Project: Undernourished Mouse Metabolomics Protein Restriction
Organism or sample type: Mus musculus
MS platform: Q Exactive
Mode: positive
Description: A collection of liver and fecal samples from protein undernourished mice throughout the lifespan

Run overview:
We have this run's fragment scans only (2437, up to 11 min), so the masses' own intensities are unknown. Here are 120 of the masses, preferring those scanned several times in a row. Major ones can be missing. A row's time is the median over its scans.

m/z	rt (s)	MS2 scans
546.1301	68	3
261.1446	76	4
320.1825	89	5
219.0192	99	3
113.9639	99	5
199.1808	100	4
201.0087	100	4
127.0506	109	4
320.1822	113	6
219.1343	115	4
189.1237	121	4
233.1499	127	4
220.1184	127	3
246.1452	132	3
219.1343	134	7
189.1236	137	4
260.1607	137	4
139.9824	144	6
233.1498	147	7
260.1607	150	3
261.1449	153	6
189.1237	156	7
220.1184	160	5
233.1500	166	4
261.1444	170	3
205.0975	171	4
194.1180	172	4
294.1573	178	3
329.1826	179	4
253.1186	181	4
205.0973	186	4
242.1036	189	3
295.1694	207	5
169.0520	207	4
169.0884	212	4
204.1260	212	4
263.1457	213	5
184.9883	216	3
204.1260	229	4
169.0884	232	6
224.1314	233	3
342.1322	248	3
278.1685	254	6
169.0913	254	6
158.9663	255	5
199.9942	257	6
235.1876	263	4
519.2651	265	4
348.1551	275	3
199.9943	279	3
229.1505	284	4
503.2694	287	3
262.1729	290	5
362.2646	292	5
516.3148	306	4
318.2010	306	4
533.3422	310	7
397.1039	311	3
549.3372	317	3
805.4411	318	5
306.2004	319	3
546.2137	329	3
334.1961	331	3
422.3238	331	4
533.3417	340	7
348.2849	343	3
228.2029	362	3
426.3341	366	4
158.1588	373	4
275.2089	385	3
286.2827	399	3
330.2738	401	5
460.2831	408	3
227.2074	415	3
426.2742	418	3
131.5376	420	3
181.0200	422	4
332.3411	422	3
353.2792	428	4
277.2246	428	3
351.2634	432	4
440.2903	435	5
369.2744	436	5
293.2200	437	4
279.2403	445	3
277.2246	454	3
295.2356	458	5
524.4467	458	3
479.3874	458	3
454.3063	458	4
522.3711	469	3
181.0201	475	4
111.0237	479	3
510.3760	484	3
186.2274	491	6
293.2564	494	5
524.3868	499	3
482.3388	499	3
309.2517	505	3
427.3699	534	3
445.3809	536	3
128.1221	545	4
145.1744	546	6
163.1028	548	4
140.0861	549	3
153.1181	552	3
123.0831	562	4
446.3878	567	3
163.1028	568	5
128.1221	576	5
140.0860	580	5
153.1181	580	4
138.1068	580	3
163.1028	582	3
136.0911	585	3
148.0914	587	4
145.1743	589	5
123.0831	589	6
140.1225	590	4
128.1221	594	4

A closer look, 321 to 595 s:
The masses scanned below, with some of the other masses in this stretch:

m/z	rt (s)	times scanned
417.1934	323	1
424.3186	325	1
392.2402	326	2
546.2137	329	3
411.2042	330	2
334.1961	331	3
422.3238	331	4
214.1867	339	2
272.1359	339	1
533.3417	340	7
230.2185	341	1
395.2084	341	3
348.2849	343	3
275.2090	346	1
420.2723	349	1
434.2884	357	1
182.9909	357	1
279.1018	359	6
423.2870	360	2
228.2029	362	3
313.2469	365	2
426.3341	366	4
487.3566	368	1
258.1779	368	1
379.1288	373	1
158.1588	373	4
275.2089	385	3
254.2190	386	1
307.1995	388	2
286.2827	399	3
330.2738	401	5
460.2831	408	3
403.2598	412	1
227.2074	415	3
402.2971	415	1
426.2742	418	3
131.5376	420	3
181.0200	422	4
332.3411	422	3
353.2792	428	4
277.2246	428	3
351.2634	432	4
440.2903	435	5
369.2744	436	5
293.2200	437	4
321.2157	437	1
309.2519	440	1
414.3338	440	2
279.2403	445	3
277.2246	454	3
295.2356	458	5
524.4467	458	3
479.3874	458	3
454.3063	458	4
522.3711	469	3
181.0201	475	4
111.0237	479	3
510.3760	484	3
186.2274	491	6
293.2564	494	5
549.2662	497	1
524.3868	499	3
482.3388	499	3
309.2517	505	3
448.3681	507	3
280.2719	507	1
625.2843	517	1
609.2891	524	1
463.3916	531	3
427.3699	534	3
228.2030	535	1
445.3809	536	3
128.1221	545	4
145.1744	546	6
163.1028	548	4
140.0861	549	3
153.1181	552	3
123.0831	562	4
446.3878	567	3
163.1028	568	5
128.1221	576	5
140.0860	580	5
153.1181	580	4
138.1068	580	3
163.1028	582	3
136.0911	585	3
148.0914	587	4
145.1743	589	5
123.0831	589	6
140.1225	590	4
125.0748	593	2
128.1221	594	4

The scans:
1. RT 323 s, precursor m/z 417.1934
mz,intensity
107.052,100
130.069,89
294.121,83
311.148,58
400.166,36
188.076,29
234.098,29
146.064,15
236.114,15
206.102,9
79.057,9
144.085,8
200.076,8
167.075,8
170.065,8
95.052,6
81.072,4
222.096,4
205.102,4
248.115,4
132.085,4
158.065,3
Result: Neutral losses: NH3 to 400.166. Candidate ion formulas, none certain: C19H30N4NaO3S+ 0.18.

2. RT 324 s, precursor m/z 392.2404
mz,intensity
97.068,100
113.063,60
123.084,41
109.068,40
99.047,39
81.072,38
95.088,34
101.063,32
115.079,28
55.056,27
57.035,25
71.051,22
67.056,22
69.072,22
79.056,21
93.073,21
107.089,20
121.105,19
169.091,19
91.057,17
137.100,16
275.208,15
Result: Tentative composition C20H35NNaO5+. This ion alone may not settle the call. Much of the strong signal is not assigned to this ion.

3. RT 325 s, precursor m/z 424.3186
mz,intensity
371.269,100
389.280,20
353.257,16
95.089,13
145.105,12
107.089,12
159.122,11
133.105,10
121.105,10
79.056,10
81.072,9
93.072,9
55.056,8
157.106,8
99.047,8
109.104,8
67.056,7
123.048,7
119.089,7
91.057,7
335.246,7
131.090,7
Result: Tentative composition C23H42N3O4+. A better scan would help confirm this.
Peak formulas, by exact mass: 353.257: C23H33N2O+; 371.269: C23H35N2O2+; 389.280: C23H37N2O3+

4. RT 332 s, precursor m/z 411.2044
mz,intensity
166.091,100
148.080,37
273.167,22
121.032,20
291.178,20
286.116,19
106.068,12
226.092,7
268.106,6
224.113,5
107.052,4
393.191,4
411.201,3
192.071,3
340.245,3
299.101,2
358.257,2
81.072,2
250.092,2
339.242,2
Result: Tentative composition C16H38NaO6P2+. This ion alone may not settle the call.

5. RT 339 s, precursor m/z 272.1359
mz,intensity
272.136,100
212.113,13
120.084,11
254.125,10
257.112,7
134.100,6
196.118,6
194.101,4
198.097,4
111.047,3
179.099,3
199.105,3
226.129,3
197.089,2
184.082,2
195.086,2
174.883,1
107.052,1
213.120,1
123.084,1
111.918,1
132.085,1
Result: Neutral losses: H2O to 254.125, CH2O2 to 226.129.

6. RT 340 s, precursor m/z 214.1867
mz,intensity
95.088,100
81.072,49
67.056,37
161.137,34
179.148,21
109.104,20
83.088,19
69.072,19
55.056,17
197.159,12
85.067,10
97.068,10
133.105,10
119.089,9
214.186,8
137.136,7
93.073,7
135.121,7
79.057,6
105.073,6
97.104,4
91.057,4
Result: Neutral losses: NH3 to 197.159, H2O + NH3 to 179.148.

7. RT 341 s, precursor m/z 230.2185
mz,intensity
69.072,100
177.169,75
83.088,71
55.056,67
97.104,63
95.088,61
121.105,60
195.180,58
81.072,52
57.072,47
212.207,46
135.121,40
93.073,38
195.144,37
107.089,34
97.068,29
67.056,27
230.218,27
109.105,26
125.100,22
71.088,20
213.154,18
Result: Neutral losses: H2O to 212.207, H2O + NH3 to 195.180.

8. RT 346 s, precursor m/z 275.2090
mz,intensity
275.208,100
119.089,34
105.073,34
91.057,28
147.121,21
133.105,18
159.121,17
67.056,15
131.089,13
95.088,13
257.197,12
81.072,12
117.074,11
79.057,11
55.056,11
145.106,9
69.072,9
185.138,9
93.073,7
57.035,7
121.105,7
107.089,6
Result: Neutral losses: H2O to 257.197.

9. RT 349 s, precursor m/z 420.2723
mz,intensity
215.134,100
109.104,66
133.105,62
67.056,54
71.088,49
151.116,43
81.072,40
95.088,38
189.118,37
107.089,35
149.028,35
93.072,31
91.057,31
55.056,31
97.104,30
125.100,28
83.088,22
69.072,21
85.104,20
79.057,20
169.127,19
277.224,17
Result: Ion formula C22H39NNaO5+; adduct and structure open. This ion alone may not settle the call. Much of the strong signal is not assigned to this ion.

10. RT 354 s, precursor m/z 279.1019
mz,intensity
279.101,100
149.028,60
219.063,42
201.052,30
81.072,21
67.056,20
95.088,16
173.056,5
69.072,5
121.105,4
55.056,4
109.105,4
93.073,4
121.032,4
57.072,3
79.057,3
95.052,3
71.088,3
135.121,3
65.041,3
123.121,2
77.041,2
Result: Tentative composition C18H15O3+. May be an in-source fragment. Much of the strong signal is not assigned to this ion.

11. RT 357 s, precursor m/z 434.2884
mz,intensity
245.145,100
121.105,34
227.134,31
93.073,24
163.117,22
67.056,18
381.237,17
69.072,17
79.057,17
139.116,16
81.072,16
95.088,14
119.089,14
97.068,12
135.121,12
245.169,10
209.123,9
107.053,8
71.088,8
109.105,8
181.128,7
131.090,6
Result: Ion formula C23H41NNaO5+; adduct and structure open. This ion alone may not settle the call. Much of the strong signal is not assigned to this ion.

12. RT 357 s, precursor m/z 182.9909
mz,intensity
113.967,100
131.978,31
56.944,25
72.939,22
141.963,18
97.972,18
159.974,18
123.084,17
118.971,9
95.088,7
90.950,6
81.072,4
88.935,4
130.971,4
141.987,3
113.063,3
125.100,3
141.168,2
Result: Reads as inorganic or metal-containing ion.

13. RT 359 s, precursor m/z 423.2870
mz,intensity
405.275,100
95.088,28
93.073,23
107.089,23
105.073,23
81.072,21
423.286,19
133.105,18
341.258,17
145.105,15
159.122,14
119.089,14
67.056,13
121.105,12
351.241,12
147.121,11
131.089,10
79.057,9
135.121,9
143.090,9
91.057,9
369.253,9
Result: Neutral losses: H2O to 405.275. Candidate ion formulas, none certain: C23H39N2O5+ 0.12.

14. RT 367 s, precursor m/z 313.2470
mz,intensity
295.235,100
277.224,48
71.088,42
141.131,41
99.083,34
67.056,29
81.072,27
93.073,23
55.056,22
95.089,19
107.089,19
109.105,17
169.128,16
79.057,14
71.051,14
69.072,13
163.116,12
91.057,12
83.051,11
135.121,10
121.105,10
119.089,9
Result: Neutral losses: H2O to 295.235, 2 H2O to 277.224.

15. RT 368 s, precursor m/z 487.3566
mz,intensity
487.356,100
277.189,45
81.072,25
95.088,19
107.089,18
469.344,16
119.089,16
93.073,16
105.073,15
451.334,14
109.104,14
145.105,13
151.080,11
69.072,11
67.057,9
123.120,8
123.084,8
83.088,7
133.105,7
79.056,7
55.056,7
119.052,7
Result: Neutral losses: 2 H2O to 451.334.

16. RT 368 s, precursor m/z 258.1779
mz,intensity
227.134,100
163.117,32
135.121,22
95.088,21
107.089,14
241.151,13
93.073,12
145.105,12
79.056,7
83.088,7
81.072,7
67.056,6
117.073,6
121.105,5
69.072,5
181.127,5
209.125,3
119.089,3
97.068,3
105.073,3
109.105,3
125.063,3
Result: Neutral losses: NH3 to 241.151, CH5N to 227.134.

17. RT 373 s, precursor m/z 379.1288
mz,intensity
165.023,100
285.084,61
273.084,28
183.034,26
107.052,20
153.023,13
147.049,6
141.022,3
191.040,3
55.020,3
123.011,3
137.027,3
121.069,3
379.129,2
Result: Candidate ion formulas, none certain: C13H23N4O7S+ 0.10.

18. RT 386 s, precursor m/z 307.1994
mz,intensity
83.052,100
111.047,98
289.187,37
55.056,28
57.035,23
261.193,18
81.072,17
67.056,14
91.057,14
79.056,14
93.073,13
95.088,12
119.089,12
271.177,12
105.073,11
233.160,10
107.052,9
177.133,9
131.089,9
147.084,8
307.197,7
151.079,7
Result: Neutral losses: H2O to 289.187, 2 H2O to 271.177, CH2O2 to 261.193.

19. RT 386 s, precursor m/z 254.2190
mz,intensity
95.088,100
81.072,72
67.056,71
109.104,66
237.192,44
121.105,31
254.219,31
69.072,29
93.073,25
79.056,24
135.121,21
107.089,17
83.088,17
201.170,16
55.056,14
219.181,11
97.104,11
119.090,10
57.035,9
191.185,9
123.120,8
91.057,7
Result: Neutral losses: NH3 to 237.192, H2O + NH3 to 219.181.

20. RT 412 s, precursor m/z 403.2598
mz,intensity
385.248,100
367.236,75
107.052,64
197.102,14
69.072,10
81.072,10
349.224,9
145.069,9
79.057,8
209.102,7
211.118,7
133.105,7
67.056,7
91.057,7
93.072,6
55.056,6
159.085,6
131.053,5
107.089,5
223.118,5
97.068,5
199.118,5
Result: Tentative composition C23H35N2O4+.

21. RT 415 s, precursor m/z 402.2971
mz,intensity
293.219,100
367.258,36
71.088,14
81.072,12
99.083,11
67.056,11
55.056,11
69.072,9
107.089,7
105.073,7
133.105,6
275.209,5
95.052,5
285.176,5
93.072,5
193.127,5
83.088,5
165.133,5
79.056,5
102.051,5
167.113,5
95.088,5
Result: Tentative composition C23H41NNaO3+. This ion alone may not settle the call. Much of the strong signal is not assigned to this ion.

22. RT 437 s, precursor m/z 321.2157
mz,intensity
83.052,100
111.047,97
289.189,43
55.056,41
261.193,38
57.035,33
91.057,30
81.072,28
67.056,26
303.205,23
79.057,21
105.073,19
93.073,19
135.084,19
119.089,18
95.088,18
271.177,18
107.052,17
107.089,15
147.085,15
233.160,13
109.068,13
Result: Neutral losses: H2O to 303.205, CH4O to 289.189.

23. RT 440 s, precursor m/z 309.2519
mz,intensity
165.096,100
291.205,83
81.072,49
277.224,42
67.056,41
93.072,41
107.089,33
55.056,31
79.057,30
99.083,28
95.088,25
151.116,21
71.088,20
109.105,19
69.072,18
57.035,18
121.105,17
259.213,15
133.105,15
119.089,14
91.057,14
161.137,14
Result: Neutral losses: CH4O to 277.224.

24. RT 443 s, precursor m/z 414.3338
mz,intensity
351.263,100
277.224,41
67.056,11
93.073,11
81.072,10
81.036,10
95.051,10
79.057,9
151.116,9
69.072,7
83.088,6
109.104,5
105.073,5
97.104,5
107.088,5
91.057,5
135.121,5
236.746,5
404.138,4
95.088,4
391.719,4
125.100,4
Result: Tentative composition C25H45NNaO2+. This ion alone may not settle the call.

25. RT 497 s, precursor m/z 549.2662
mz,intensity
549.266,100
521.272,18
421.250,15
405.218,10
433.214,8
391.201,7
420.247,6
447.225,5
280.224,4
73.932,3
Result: Neutral losses: CO to 521.272. Candidate ion formulas, none certain: C27H42N4O4PS+ 0.31.

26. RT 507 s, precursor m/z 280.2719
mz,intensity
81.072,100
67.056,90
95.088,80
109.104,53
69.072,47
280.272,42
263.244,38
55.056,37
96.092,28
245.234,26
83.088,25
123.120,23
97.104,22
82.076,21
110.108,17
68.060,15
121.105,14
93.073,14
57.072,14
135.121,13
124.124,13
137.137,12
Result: Neutral losses: NH3 to 263.244, H2O + NH3 to 245.234.

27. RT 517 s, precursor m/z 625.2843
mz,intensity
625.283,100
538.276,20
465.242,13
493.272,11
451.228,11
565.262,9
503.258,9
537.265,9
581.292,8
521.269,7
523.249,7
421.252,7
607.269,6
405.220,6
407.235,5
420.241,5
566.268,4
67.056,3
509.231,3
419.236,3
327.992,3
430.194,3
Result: Neutral losses: CO2 to 581.292, C2H4O2 to 565.262.

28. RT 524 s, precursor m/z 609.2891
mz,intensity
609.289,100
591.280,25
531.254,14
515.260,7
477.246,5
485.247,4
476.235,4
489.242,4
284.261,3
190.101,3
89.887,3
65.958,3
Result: Neutral losses: H2O to 591.280, C5H8O4 to 477.246.

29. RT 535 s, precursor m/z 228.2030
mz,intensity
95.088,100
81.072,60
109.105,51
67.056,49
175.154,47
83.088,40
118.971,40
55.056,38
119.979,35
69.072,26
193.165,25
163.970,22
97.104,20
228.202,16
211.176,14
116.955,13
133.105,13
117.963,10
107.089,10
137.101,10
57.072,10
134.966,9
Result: Neutral losses: NH3 to 211.176, H2O + NH3 to 193.165.

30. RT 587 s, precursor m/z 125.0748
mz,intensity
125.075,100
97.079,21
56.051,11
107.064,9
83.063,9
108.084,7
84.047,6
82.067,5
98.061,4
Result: Neutral losses: H2O to 107.064, CO to 97.079.

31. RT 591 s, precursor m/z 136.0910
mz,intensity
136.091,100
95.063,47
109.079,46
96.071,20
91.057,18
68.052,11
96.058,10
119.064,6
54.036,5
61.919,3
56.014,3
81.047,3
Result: Neutral losses: NH3 to 119.064, HCN to 109.079.

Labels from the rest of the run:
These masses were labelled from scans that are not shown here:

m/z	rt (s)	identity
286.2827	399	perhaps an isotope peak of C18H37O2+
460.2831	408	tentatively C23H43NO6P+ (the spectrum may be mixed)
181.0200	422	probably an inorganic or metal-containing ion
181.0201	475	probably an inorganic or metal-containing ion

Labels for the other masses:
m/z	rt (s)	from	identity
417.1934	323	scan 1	no label
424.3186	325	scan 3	tentatively C23H42N3O4+
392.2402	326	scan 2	tentatively C20H35NNaO5+ (the spectrum may be mixed)
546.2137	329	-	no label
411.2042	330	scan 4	tentatively C16H38NaO6P2+
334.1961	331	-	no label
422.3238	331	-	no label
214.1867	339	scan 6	no label
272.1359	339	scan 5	no label
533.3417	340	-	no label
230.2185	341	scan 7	no label
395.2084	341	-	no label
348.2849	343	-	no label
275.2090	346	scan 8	no label
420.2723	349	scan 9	probably C22H39NNaO5+ (the spectrum may be mixed)
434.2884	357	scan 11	probably C23H41NNaO5+ (the spectrum may be mixed)
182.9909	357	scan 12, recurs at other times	probably an inorganic or metal-containing ion (perhaps background, or a peak's tail)
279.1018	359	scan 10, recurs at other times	tentatively C18H15O3+ (the spectrum may be mixed) (perhaps background, or a peak's tail)
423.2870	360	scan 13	no label
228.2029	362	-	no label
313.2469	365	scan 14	no label
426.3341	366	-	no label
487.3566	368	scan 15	no label
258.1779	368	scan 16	no label
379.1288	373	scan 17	no label
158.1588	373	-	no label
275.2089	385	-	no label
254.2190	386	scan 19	no label
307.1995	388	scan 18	no label
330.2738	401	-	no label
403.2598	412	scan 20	tentatively C23H35N2O4+
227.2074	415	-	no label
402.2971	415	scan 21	tentatively C23H41NNaO3+ (the spectrum may be mixed)
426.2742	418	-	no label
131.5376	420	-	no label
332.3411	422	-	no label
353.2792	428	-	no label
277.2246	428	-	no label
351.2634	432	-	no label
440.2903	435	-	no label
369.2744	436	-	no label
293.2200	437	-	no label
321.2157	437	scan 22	no label
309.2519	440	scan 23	no label
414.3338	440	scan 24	tentatively C25H45NNaO2+
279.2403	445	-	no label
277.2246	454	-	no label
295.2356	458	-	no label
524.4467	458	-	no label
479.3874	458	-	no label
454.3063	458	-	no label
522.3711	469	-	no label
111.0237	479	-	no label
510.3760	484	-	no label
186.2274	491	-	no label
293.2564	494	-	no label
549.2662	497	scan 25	no label
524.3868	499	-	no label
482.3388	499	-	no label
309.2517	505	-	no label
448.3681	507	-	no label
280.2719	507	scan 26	no label
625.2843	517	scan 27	no label
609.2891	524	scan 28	no label
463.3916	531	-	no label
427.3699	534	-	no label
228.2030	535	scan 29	no label
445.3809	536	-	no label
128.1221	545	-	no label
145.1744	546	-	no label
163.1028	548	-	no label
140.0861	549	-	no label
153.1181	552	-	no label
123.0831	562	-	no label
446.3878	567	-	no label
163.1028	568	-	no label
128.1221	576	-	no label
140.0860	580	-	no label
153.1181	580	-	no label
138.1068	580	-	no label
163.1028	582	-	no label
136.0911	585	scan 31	no label
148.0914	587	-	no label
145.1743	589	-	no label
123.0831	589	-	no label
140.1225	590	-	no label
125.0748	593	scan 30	no label
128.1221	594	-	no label